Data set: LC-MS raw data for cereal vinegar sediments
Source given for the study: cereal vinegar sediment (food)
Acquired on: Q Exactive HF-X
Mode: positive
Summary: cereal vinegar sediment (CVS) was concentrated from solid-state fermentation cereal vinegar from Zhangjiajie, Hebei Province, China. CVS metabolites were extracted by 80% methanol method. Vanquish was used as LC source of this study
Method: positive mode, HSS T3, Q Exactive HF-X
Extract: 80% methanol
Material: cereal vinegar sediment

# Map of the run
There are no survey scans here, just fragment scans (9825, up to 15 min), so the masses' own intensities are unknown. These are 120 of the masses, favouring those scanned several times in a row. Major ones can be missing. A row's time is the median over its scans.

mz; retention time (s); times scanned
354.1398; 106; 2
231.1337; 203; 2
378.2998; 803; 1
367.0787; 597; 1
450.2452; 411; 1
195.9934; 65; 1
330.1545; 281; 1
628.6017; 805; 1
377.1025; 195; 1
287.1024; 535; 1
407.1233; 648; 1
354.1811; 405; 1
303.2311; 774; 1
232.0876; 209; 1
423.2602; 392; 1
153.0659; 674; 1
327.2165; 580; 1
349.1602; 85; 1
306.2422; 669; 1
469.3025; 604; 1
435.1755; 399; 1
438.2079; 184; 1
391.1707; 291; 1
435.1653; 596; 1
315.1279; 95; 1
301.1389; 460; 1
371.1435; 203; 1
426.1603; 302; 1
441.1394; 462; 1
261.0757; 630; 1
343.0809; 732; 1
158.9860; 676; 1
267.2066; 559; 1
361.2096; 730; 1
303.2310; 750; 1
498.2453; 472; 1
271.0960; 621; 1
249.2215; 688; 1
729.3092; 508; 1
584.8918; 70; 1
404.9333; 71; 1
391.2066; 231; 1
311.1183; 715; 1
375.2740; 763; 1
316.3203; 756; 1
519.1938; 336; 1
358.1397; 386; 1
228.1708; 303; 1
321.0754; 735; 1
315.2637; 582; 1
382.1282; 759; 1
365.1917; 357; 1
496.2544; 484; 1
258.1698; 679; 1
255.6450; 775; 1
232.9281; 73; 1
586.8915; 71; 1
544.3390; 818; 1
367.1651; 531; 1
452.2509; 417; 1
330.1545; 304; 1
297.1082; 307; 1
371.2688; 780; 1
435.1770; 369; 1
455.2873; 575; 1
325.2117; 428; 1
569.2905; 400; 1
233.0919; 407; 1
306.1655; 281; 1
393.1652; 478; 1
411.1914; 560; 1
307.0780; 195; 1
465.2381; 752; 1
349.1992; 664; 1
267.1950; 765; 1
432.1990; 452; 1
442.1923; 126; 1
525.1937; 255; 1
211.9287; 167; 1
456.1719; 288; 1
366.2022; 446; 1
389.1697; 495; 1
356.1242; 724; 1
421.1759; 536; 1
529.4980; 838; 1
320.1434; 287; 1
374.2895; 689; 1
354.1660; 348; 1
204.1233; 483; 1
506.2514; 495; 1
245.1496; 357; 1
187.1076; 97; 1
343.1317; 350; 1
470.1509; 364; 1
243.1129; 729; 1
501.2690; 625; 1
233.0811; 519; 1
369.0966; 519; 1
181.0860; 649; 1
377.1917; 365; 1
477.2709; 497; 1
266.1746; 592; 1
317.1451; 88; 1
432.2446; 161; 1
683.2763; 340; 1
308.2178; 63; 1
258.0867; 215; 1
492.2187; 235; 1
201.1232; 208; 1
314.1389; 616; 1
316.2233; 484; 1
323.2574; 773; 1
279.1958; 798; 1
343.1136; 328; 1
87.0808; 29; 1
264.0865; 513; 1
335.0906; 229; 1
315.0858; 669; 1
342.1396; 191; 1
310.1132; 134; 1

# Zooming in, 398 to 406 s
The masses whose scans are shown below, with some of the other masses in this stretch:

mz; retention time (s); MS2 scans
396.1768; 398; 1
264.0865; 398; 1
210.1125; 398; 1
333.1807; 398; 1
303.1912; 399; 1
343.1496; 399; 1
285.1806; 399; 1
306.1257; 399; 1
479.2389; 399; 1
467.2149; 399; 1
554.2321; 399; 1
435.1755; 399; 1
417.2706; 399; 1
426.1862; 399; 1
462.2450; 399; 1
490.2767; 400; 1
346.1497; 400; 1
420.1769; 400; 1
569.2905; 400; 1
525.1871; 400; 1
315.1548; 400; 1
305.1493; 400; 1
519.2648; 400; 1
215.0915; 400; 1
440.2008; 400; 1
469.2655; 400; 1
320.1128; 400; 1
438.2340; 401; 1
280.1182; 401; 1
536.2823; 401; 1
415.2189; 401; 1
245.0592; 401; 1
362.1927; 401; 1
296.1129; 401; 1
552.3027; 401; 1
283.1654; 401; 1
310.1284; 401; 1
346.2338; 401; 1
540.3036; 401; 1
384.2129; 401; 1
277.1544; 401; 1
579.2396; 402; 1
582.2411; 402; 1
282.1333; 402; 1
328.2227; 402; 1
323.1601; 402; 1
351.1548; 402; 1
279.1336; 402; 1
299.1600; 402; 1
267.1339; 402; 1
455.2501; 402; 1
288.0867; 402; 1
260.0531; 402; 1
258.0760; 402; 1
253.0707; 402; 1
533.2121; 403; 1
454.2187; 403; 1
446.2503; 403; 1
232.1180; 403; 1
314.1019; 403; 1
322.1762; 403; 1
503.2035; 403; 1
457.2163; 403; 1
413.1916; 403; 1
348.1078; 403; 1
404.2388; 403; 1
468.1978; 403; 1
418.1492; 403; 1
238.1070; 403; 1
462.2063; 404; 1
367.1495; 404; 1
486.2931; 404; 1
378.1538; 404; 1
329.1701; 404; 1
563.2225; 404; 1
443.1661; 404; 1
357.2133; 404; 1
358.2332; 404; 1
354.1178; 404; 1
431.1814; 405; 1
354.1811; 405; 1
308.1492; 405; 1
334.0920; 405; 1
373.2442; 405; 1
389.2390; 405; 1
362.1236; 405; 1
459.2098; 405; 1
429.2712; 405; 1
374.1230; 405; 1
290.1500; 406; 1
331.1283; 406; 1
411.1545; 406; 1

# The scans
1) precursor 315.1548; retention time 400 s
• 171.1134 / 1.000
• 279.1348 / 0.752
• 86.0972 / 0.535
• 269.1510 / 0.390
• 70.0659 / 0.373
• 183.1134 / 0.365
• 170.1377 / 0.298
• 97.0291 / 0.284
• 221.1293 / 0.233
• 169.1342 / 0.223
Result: Composition C14H23N2O6+; not identified further. Confidence 0.96.
Peaks: m/z 70.0659 C4H8N+ | m/z 86.0972 C5H12N+ | m/z 97.0291 C5H5O2+ | m/z 169.1342 C9H17N2O+ | m/z 171.1134 C8H15N2O2+ | m/z 183.1134 C9H15N2O2+ | m/z 221.1293 C12H17N2O2+ | m/z 269.1510 C13H21N2O4+ | m/z 279.1348 C14H19N2O4+

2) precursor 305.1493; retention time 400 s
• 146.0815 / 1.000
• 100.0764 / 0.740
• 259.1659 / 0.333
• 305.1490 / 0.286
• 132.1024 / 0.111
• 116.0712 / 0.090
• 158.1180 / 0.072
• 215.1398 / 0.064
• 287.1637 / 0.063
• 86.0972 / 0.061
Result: Best ion formula, uncertain: C16H21N2O4+. Confidence 0.82.
Peaks: m/z 86.0972 C5H12N+ | m/z 100.0764 C5H10NO+ | m/z 116.0712 C5H10NO2+ | m/z 132.1024 C6H14NO2+ | m/z 146.0815 C6H12NO3+ | m/z 158.1180 C8H16NO2+ | m/z 305.1490 C16H21N2O4+ precursor

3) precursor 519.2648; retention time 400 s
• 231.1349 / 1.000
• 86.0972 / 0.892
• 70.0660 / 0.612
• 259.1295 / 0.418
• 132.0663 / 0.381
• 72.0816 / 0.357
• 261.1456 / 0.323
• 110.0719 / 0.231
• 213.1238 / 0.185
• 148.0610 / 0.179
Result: Fragments with one fitting formula: 132.0663 C5H10NO3+, 110.0719 C5H8N3+, 86.0972 C5H12N+, 72.0816 C4H10N+, 70.0660 C4H8N+. Often a marker: 110.0719 (histidine immonium), 86.0972 (leucine or isoleucine immonium), 70.0660 (proline immonium); isomers are possible. No confident formula. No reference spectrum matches.

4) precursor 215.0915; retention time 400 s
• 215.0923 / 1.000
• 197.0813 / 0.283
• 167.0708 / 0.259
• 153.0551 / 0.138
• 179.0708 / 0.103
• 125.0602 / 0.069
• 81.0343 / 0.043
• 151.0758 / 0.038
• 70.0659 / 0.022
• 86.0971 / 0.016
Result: Likely formula C10H14O5 ([M+H]+, ion C10H15O5+). Confidence 0.98.
Peaks: m/z 81.0343 C5H5O+ | m/z 125.0602 C7H9O2+ | m/z 151.0758 C9H11O2+ | m/z 153.0551 C8H9O3+ | m/z 167.0708 C9H11O3+ | m/z 179.0708 C10H11O3+ | m/z 197.0813 C10H13O4+ | m/z 215.0923 C10H15O5+ precursor

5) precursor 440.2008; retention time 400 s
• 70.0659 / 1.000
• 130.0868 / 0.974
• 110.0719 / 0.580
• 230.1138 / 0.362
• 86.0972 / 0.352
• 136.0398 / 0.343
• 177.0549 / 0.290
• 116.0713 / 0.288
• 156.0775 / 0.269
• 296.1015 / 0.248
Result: Fragments with one fitting formula: 156.0775 C6H10N3O2+, 130.0868 C6H12NO2+, 116.0713 C5H10NO2+, 110.0719 C5H8N3+, 86.0972 C5H12N+, 70.0659 C4H8N+. Often a marker: 110.0719 (histidine immonium), 86.0972 (leucine or isoleucine immonium), 70.0659 (proline immonium); isomers are possible. No confident formula. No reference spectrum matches.

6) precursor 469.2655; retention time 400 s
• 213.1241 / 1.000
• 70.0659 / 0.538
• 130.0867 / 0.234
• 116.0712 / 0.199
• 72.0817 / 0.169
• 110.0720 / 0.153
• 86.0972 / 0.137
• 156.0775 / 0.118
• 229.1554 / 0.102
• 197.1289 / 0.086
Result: Likely formula C22H36N4O7 ([M+H]+, ion C22H37N4O7+). Confidence 0.98. Likely class: Polypeptides.
Peaks: m/z 70.0659 C4H8N+ | m/z 72.0817 C4H10N+ | m/z 86.0972 C5H12N+ | m/z 110.0720 C5H8N3+ | m/z 116.0712 C5H10NO2+ | m/z 130.0867 C6H12NO2+ | m/z 156.0775 C6H10N3O2+ | m/z 197.1289 C10H17N2O2+ | m/z 213.1241 C10H17N2O3+ | m/z 229.1554 C11H21N2O3+

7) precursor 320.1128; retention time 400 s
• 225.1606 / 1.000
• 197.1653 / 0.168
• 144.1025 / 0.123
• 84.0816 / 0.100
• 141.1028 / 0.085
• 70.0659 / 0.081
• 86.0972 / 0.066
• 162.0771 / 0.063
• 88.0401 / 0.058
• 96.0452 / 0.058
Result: Best ion formula, uncertain: C16H18NO6+.

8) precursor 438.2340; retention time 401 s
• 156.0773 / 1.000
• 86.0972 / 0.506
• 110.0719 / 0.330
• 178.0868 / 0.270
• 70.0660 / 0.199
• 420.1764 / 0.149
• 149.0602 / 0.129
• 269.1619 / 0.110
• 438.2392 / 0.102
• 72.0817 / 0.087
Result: Best ion formula, uncertain: C20H32N5O6+. Confidence 0.53.
Peaks: m/z 70.0660 C4H8N+ | m/z 72.0817 C4H10N+ | m/z 86.0972 C5H12N+ | m/z 110.0719 C5H8N3+ | m/z 149.0602 C9H9O2+ | m/z 156.0773 C6H10N3O2+ | m/z 178.0868 C10H12NO2+ | m/z 269.1619 C12H21N4O3+ | m/z 438.2392 C20H32N5O6+ precursor

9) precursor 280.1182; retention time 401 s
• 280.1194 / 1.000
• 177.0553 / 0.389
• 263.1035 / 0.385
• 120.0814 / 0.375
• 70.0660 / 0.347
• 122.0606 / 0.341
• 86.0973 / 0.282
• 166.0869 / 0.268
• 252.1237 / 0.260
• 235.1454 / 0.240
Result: Likely formula C14H17NO5 ([M+H]+, ion C14H18NO5+). Confidence 0.83.
Peaks: m/z 70.0660 C4H8N+ | m/z 86.0973 C5H12N+ | m/z 120.0814 C8H10N+ | m/z 122.0606 C7H8NO+ | m/z 166.0869 C9H12NO2+ | m/z 177.0553 C10H9O3+ | m/z 252.1237 C13H18NO4+ | m/z 280.1194 C14H18NO5+ precursor

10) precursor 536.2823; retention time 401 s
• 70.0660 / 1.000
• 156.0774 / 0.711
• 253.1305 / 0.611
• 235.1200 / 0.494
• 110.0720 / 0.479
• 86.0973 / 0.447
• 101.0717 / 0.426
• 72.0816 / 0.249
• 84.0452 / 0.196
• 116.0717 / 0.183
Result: Fragments with one fitting formula: 156.0774 C6H10N3O2+, 116.0717 C5H10NO2+, 110.0720 C5H8N3+, 101.0717 C4H9N2O+, 86.0973 C5H12N+, 84.0452 C4H6NO+, 72.0816 C4H10N+, 70.0660 C4H8N+. Often a marker: 110.0720 (histidine immonium), 86.0973 (leucine or isoleucine immonium), 84.0452 (glutamate or glutamine fragment); isomers are possible. No confident formula. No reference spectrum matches.

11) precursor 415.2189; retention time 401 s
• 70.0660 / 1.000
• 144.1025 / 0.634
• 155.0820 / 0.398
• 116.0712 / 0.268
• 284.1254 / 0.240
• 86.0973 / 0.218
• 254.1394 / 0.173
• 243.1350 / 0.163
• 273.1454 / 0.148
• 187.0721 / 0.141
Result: Likely formula C18H30N4O7 ([M+H]+, ion C18H31N4O7+). Confidence 1.00.
Peaks: m/z 70.0660 C4H8N+ | m/z 86.0973 C5H12N+ | m/z 116.0712 C5H10NO2+ | m/z 144.1025 C7H14NO2+ | m/z 155.0820 C7H11N2O2+ | m/z 187.0721 C7H11N2O4+ | m/z 243.1350 C11H19N2O4+ | m/z 254.1394 C13H20NO4+ | m/z 273.1454 C12H21N2O5+ | m/z 284.1254 C12H18N3O5+

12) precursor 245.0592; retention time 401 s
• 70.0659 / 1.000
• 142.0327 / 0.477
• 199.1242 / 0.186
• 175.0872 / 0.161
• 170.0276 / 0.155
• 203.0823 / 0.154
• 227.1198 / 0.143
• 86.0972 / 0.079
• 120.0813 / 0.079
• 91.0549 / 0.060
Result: Best ion formula, uncertain: C9H13N2O4S+. Confidence 0.54.
Peaks: m/z 70.0659 C4H8N+ | m/z 91.0549 C7H7+ | m/z 120.0813 C8H10N+ | m/z 142.0327 C6H8NOS+ | m/z 170.0276 C7H8NO2S+

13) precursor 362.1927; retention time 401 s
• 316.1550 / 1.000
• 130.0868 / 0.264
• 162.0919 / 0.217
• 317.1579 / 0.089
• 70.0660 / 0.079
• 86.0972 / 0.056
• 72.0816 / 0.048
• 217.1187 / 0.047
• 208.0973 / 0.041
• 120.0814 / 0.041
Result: Best ion formula, uncertain: C15H28N3O7+. A better scan would help confirm this. Much of the strong signal is not assigned to this ion.

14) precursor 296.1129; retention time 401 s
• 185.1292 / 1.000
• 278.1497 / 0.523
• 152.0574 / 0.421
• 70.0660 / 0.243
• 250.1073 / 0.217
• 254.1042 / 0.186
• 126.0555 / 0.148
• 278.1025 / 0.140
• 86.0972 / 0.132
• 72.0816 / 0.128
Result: Likely formula C14H17NO6 ([M+H]+, ion C14H18NO6+).

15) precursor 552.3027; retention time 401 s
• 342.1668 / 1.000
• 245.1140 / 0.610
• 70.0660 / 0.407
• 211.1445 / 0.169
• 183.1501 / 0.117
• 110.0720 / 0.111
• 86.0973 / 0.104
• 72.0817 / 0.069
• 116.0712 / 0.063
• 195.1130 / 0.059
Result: Likely formula C26H41N5O8 ([M+H]+, ion C26H42N5O8+). Confidence 1.00.
Peaks: m/z 70.0660 C4H8N+ | m/z 72.0817 C4H10N+ | m/z 86.0973 C5H12N+ | m/z 110.0720 C5H8N3+ | m/z 116.0712 C5H10NO2+ | m/z 183.1501 C10H19N2O+ | m/z 195.1130 C10H15N2O2+ | m/z 211.1445 C11H19N2O2+ | m/z 245.1140 C10H17N2O5+ | m/z 342.1668 C15H24N3O6+

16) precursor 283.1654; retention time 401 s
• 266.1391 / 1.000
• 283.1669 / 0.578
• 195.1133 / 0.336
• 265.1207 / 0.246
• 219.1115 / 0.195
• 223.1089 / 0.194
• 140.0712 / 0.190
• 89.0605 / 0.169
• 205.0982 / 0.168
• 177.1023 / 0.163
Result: Best ion formula, uncertain: C14H23N2O4+. Confidence 0.78.
Peaks: m/z 140.0712 C7H10NO2+ | m/z 177.1023 C10H13N2O+ | m/z 195.1133 C10H15N2O2+ | m/z 205.0982 C11H13N2O2+ | m/z 223.1089 C11H15N2O3+ | m/z 266.1391 C14H20NO4+ | m/z 283.1669 C14H23N2O4+ precursor

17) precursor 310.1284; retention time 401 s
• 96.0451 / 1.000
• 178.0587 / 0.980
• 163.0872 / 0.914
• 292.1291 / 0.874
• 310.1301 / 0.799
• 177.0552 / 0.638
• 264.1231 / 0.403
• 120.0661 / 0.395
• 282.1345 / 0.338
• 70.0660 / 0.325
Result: Best ion formula, uncertain: C15H20NO6+. A better scan would help confirm this. Confidence 0.82.
Peaks: m/z 70.0660 C4H8N+ | m/z 96.0451 C5H6NO+ | m/z 120.0661 C4H10NO3+ | m/z 177.0552 C10H9O3+ | m/z 282.1345 C14H20NO5+ | m/z 310.1301 C15H20NO6+ precursor

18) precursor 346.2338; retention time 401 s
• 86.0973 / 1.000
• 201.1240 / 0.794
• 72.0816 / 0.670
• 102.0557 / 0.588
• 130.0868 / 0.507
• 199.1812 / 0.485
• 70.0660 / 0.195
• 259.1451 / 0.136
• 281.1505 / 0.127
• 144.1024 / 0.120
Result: Likely formula C16H31N3O5 ([M+H]+, ion C16H32N3O5+). Confidence 0.99.
Peaks: m/z 70.0660 C4H8N+ | m/z 72.0816 C4H10N+ | m/z 86.0973 C5H12N+ | m/z 102.0557 C4H8NO2+ | m/z 130.0868 C6H12NO2+ | m/z 144.1024 C7H14NO2+ | m/z 199.1812 C11H23N2O+ | m/z 201.1240 C9H17N2O3+

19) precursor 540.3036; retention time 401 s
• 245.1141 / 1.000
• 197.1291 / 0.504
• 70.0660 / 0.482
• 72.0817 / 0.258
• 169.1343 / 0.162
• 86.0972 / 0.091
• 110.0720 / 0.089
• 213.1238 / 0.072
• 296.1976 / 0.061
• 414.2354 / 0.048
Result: Likely formula C25H41N5O8 ([M+H]+, ion C25H42N5O8+). Confidence 0.97.
Peaks: m/z 70.0660 C4H8N+ | m/z 72.0817 C4H10N+ | m/z 86.0972 C5H12N+ | m/z 110.0720 C5H8N3+ | m/z 169.1343 C9H17N2O+ | m/z 197.1291 C10H17N2O2+ | m/z 213.1238 C10H17N2O3+ | m/z 245.1141 C10H17N2O5+ | m/z 296.1976 C15H26N3O3+ | m/z 414.2354 C18H32N5O6+
Possible structures for C25H41N5O8 [M+H]+ (probability): CC(C)C(N)C(=O)N1CCCC1C(=O)NC(C(=O)N1CCCC1C(=O)NC(CCC(=O)O)C(=O)O)C(C)C (in silico), p=17% | something else, p=83%

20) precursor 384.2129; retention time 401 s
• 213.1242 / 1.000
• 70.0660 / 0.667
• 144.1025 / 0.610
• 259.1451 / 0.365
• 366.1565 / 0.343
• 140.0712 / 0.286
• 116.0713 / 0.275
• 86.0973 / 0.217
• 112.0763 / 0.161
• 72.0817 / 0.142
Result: Likely formula C18H29N3O6 ([M+H]+, ion C18H30N3O6+). Confidence 0.98.
Peaks: m/z 70.0660 C4H8N+ | m/z 72.0817 C4H10N+ | m/z 86.0973 C5H12N+ | m/z 112.0763 C6H10NO+ | m/z 116.0713 C5H10NO2+ | m/z 140.0712 C7H10NO2+ | m/z 144.1025 C7H14NO2+ | m/z 213.1242 C10H17N2O3+ | m/z 259.1451 C15H19N2O2+
Possible structures for C18H29N3O6 [M+H]+ (probability): CC(O)C(=O)NC(C(=O)N1CCCC1C(=O)N1CCCC1C(=O)O)C(C)C (in silico), p=10% | something else, p=90%

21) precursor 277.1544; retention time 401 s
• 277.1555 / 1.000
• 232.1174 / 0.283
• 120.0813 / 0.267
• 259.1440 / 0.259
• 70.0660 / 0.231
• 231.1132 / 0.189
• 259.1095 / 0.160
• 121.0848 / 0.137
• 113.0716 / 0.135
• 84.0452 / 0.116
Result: Composition C15H21N2O3+; not identified further. This ion alone may not settle the call. Confidence 0.94.
Peaks: m/z 70.0660 C4H8N+ | m/z 84.0452 C4H6NO+ | m/z 113.0716 C5H9N2O+ | m/z 120.0813 C8H10N+ | m/z 231.1132 C13H15N2O2+ | m/z 277.1555 C15H21N2O3+ precursor

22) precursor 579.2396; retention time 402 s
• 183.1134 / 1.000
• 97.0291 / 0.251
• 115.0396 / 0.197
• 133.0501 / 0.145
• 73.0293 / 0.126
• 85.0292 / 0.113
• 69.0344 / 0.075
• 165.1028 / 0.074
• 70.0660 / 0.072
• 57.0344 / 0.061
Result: Tentative formulas, best first: C24H39N2O14+, score 0.65. If C24H39N2O14+: fragments: 183.1134 C9H15N2O2+, 165.1028 C9H13N2O+, 133.0501 C5H9O4+, 115.0396 C5H7O3+, 97.0291 C5H5O2+, 85.0292 C4H5O2+, 73.0293 C3H5O2+, 70.0660 C4H8N+, 69.0344 C4H5O+, 57.0344 C3H5O+. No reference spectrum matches.

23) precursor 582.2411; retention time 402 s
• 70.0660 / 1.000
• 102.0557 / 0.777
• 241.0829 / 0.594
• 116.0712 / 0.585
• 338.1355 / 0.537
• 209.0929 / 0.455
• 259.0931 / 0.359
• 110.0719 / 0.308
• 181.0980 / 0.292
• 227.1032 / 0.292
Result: Fragments with one fitting formula: 116.0712 C5H10NO2+, 110.0719 C5H8N3+, 102.0557 C4H8NO2+, 70.0660 C4H8N+. Often a marker: 110.0719 (histidine immonium), 70.0660 (proline immonium); isomers are possible. Tentative formulas, best first: C25H36N5O11+, score 0.20. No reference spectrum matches.

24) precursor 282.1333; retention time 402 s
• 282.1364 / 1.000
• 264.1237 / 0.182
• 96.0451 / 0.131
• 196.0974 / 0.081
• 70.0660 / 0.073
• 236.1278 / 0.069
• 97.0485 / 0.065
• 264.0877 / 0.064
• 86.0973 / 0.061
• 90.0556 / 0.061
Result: Composition C14H20NO5+; not identified further. Confidence 0.99.
Peaks: m/z 70.0660 C4H8N+ | m/z 86.0973 C5H12N+ | m/z 90.0556 C3H8NO2+ | m/z 96.0451 C5H6NO+ | m/z 196.0974 C10H14NO3+ | m/z 264.1237 C14H18NO4+ | m/z 282.1364 C14H20NO5+ precursor

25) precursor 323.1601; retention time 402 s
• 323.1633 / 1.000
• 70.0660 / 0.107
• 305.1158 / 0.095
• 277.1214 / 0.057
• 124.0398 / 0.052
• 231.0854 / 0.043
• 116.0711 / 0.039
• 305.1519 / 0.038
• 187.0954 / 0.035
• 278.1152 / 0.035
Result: Composition C16H23N2O5+; not identified further. This ion alone may not settle the call. Confidence 0.97.
Peaks: m/z 70.0660 C4H8N+ | m/z 116.0711 C5H10NO2+ | m/z 124.0398 C6H6NO2+ | m/z 278.1152 C15H18O5+• | m/z 305.1519 C16H21N2O4+ | m/z 323.1633 C16H23N2O5+ precursor

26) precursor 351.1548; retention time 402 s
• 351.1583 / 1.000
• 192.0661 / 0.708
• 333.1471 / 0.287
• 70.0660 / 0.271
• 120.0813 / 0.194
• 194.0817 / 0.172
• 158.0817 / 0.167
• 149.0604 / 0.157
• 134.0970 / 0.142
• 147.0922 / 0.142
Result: Best ion formula, uncertain: C17H23N2O6+. Confidence 0.88.
Peaks: m/z 70.0660 C4H8N+ | m/z 120.0813 C8H10N+ | m/z 134.0970 C9H12N+ | m/z 147.0922 C9H11N2+ | m/z 149.0604 C9H9O2+ | m/z 158.0817 C7H12NO3+ | m/z 192.0661 C10H10NO3+ | m/z 194.0817 C10H12NO3+ | m/z 333.1471 C17H21N2O5+ | m/z 351.1583 C17H23N2O6+ precursor

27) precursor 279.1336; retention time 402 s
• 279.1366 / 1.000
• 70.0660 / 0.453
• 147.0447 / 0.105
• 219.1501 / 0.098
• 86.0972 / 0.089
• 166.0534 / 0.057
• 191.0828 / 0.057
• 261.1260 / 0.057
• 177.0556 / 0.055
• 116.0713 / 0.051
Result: Best ion formula, uncertain: C14H19N2O4+. Confidence 0.83. Likely class: Carboxylic acids and derivatives.
Peaks: m/z 70.0660 C4H8N+ | m/z 86.0972 C5H12N+ | m/z 116.0713 C5H10NO2+ | m/z 147.0447 C9H7O2+ | m/z 166.0534 C11H6N2+• | m/z 177.0556 C10H9O3+ | m/z 191.0828 C10H11N2O2+ | m/z 279.1366 C14H19N2O4+ precursor

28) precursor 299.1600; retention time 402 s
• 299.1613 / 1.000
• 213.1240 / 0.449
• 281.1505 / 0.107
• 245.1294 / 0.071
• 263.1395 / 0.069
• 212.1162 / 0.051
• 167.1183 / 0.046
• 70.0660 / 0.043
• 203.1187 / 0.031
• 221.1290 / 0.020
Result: Composition C14H23N2O5+; not identified further. Confidence 0.99.
Peaks: m/z 70.0660 C4H8N+ | m/z 167.1183 C9H15N2O+ | m/z 203.1187 C12H15N2O+ | m/z 212.1162 C10H16N2O3+• | m/z 213.1240 C10H17N2O3+ | m/z 221.1290 C12H17N2O2+ | m/z 245.1294 C14H17N2O2+ | m/z 263.1395 C14H19N2O3+ | m/z 281.1505 C14H21N2O4+ | m/z 299.1613 C14H23N2O5+ precursor

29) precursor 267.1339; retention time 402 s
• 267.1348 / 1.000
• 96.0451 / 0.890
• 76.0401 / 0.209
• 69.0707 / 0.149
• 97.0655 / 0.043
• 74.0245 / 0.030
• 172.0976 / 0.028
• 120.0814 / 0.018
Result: Best ion formula, uncertain: C13H19N2O4+. Confidence 0.86.
Peaks: m/z 69.0707 C5H9+ | m/z 76.0401 C2H6NO2+ | m/z 96.0451 C5H6NO+ | m/z 97.0655 C6H9O+ | m/z 267.1348 C13H19N2O4+ precursor

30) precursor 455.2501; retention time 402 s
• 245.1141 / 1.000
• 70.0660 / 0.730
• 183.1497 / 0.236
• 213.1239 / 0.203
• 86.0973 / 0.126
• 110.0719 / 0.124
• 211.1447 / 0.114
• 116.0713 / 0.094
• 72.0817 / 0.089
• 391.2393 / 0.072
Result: Likely formula C21H34N4O7 ([M+H]+, ion C21H35N4O7+). Confidence 0.99.
Peaks: m/z 70.0660 C4H8N+ | m/z 72.0817 C4H10N+ | m/z 86.0973 C5H12N+ | m/z 110.0719 C5H8N3+ | m/z 116.0713 C5H10NO2+ | m/z 183.1497 C10H19N2O+ | m/z 211.1447 C11H19N2O2+ | m/z 213.1239 C10H17N2O3+ | m/z 245.1141 C10H17N2O5+

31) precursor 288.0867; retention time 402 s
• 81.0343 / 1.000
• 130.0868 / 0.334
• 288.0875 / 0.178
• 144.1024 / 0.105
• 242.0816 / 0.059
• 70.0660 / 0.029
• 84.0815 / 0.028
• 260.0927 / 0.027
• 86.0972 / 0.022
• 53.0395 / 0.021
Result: Best ion formula, uncertain: C15H14NO5+. Confidence 0.84.
Peaks: m/z 81.0343 C5H5O+ | m/z 242.0816 C14H12NO3+ | m/z 288.0875 C15H14NO5+ precursor

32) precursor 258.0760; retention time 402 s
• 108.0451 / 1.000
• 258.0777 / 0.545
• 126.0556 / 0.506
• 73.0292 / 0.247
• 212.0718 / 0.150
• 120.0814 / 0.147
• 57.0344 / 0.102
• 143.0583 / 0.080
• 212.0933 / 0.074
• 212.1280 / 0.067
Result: Best ion formula, uncertain: C14H12NO4+. Confidence 0.90.
Peaks: m/z 57.0344 C3H5O+ | m/z 73.0292 C3H5O2+ | m/z 108.0451 C6H6NO+ | m/z 126.0556 C6H8NO2+ | m/z 212.0718 C13H10NO2+ | m/z 258.0777 C14H12NO4+ precursor

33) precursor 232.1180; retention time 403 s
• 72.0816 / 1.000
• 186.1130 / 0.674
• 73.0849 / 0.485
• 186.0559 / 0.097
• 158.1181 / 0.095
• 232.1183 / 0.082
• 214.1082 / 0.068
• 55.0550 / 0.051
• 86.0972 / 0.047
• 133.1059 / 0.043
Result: Likely formula C10H17NO5 ([M+H]+, ion C10H18NO5+). Confidence 0.99.
Peaks: m/z 55.0550 C4H7+ | m/z 72.0816 C4H10N+ | m/z 86.0972 C5H12N+ | m/z 158.1181 C8H16NO2+ | m/z 186.1130 C9H16NO3+ | m/z 214.1082 C10H16NO4+ | m/z 232.1183 C10H18NO5+ precursor

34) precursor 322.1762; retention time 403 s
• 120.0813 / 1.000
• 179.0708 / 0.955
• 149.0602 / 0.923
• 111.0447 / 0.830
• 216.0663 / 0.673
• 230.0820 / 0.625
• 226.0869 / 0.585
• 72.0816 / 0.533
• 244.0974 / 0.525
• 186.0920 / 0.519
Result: Likely formula C16H23N3O4 ([M+H]+, ion C16H24N3O4+). Confidence 0.97.
Peaks: m/z 72.0816 C4H10N+ | m/z 111.0447 C6H7O2+ | m/z 120.0813 C8H10N+ | m/z 149.0602 C9H9O2+ | m/z 179.0708 C10H11O3+ | m/z 186.0920 C12H12NO+ | m/z 226.0869 C14H12NO2+ | m/z 230.0820 C13H12NO3+ | m/z 244.0974 C14H14NO3+

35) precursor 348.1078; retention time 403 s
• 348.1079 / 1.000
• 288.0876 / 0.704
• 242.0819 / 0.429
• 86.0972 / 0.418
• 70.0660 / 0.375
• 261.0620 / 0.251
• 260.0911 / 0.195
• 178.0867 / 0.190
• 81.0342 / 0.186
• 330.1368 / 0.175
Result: Best ion formula, uncertain: C17H18NO7+. Confidence 0.73.
Peaks: m/z 70.0660 C4H8N+ | m/z 81.0342 C5H5O+ | m/z 86.0972 C5H12N+ | m/z 178.0867 C10H12NO2+ | m/z 242.0819 C14H12NO3+ | m/z 288.0876 C15H14NO5+ | m/z 348.1079 C17H18NO7+ precursor

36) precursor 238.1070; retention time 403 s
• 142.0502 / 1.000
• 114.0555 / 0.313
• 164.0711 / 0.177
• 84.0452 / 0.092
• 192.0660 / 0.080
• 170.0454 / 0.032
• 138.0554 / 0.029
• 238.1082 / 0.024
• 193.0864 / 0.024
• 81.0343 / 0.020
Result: Composition C12H16NO4+; not identified further. Confidence 0.96.
Peaks: m/z 84.0452 C4H6NO+ | m/z 114.0555 C5H8NO2+ | m/z 142.0502 C6H8NO3+ | m/z 164.0711 C9H10NO2+ | m/z 192.0660 C10H10NO3+ | m/z 238.1082 C12H16NO4+ precursor

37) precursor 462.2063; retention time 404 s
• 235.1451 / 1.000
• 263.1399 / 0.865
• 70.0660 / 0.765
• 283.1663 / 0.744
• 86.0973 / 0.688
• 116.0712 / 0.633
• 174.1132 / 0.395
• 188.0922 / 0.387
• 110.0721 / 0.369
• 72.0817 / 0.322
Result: Fragments with one fitting formula: 174.1132 C8H16NO3+, 116.0712 C5H10NO2+, 110.0721 C5H8N3+, 86.0973 C5H12N+, 72.0817 C4H10N+, 70.0660 C4H8N+. Often a marker: 110.0721 (histidine immonium), 86.0973 (leucine or isoleucine immonium), 70.0660 (proline immonium); isomers are possible. Tentative formulas, best first: C23H32N3O5S+, score 0.09. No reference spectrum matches.

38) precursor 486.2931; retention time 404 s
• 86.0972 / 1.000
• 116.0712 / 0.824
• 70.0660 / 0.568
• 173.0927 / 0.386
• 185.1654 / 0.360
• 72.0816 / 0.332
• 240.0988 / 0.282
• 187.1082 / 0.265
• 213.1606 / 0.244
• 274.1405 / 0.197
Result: Appears at about the same time as scan 6, and together they fit one molecule, C22H36N4O7, as [M+H]+ there and [M+NH4]+ here. So this ion is probably C22H40N5O7+.
Peaks: m/z 70.0660 C4H8N+ | m/z 72.0816 C4H10N+ | m/z 86.0972 C5H12N+ | m/z 116.0712 C5H10NO2+ | m/z 173.0927 C7H13N2O3+ | m/z 185.1654 C10H21N2O+ | m/z 187.1082 C8H15N2O3+ | m/z 213.1606 C11H21N2O2+ | m/z 240.0988 C10H14N3O4+ | m/z 274.1405 C11H20N3O5+

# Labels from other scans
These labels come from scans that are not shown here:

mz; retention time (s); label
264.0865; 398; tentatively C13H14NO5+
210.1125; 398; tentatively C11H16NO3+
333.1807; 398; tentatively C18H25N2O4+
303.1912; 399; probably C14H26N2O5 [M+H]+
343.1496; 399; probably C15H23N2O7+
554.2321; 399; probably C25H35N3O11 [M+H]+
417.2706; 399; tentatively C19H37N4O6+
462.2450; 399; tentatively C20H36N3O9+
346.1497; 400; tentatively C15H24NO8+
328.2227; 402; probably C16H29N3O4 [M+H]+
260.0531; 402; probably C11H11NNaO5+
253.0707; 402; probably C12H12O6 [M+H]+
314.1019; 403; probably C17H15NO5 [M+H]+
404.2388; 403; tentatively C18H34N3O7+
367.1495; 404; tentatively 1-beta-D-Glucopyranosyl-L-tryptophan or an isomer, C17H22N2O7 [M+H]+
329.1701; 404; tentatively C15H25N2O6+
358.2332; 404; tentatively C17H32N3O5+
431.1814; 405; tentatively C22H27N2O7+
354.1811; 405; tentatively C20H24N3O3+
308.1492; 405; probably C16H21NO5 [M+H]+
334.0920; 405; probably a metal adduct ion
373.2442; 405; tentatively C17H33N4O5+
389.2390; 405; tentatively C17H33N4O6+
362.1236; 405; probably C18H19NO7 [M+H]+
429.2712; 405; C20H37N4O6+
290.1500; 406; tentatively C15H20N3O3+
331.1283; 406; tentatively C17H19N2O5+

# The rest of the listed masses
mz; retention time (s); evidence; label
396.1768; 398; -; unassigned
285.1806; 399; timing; probably [M+H-H2O]+ of the molecule that gives 303.1912 (C14H26N2O5)
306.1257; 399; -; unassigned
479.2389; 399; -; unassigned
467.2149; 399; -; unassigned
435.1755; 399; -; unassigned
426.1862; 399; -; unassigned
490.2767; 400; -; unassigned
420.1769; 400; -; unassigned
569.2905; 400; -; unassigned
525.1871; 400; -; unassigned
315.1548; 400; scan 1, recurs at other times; C14H23N2O6+ (perhaps background, or a peak's tail)
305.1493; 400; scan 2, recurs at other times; tentatively C16H21N2O4+ (perhaps background, or a peak's tail)
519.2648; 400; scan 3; unassigned
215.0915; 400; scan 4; probably C10H14O5 [M+H]+
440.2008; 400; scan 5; unassigned
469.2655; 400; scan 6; probably C22H36N4O7 [M+H]+
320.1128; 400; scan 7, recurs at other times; tentatively C16H18NO6+ (perhaps background, or a peak's tail)
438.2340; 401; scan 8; tentatively C20H32N5O6+
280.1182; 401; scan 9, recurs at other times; probably C14H17NO5 [M+H]+ (perhaps background, or a peak's tail)
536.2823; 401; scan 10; unassigned
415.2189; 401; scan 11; probably C18H30N4O7 [M+H]+
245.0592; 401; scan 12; tentatively C9H13N2O4S+
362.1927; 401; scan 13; tentatively C15H28N3O7+ (the spectrum may be mixed)
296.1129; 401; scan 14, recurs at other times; probably C14H17NO6 [M+H]+ (perhaps background, or a peak's tail)
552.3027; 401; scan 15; probably C26H41N5O8 [M+H]+
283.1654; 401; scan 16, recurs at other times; tentatively C14H23N2O4+ (perhaps background, or a peak's tail)
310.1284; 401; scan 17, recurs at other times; tentatively C15H20NO6+ (perhaps background, or a peak's tail)
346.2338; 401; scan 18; probably C16H31N3O5 [M+H]+
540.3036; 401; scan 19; probably C25H41N5O8 [M+H]+
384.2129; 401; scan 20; probably C18H29N3O6 [M+H]+
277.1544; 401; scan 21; probably C15H21N2O3+
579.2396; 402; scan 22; unassigned
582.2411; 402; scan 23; unassigned
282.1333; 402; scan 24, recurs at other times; C14H20NO5+ (perhaps background, or a peak's tail)
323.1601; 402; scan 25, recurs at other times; probably C16H23N2O5+ (perhaps background, or a peak's tail)
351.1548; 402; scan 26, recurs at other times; tentatively C17H23N2O6+ (perhaps background, or a peak's tail)
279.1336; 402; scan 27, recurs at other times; tentatively C14H19N2O4+ (perhaps background, or a peak's tail)
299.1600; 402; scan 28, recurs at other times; C14H23N2O5+ (perhaps background, or a peak's tail)
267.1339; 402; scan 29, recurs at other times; tentatively C13H19N2O4+ (perhaps background, or a peak's tail)
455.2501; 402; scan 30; probably C21H34N4O7 [M+H]+
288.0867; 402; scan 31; tentatively C15H14NO5+
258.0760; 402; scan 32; tentatively C14H12NO4+
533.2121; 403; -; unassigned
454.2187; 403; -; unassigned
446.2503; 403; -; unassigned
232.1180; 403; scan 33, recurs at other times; probably C10H17NO5 [M+H]+ (perhaps background, or a peak's tail)
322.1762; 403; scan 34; probably C16H23N3O4 [M+H]+
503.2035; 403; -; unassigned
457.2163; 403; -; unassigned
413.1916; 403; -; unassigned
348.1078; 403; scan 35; tentatively C17H18NO7+
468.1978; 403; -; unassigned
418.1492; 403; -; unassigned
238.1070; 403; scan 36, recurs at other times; C12H16NO4+ (perhaps background, or a peak's tail)
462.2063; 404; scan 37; unassigned
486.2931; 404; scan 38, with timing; probably [M+NH4]+ of the molecule that gives 469.2655 (C22H36N4O7)
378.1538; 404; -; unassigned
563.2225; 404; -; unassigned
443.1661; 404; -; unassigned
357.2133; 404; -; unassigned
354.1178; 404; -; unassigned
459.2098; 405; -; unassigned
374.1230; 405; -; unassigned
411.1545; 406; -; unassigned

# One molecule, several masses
- At 399 s, 2 masses probably come from one molecule, C14H26N2O5: 303.1912 [M+H]+ and 285.1806 [M+H-H2O]+.
- At 400 s, 2 masses probably come from one molecule, C22H36N4O7: 469.2655 [M+H]+ and 486.2931 [M+NH4]+.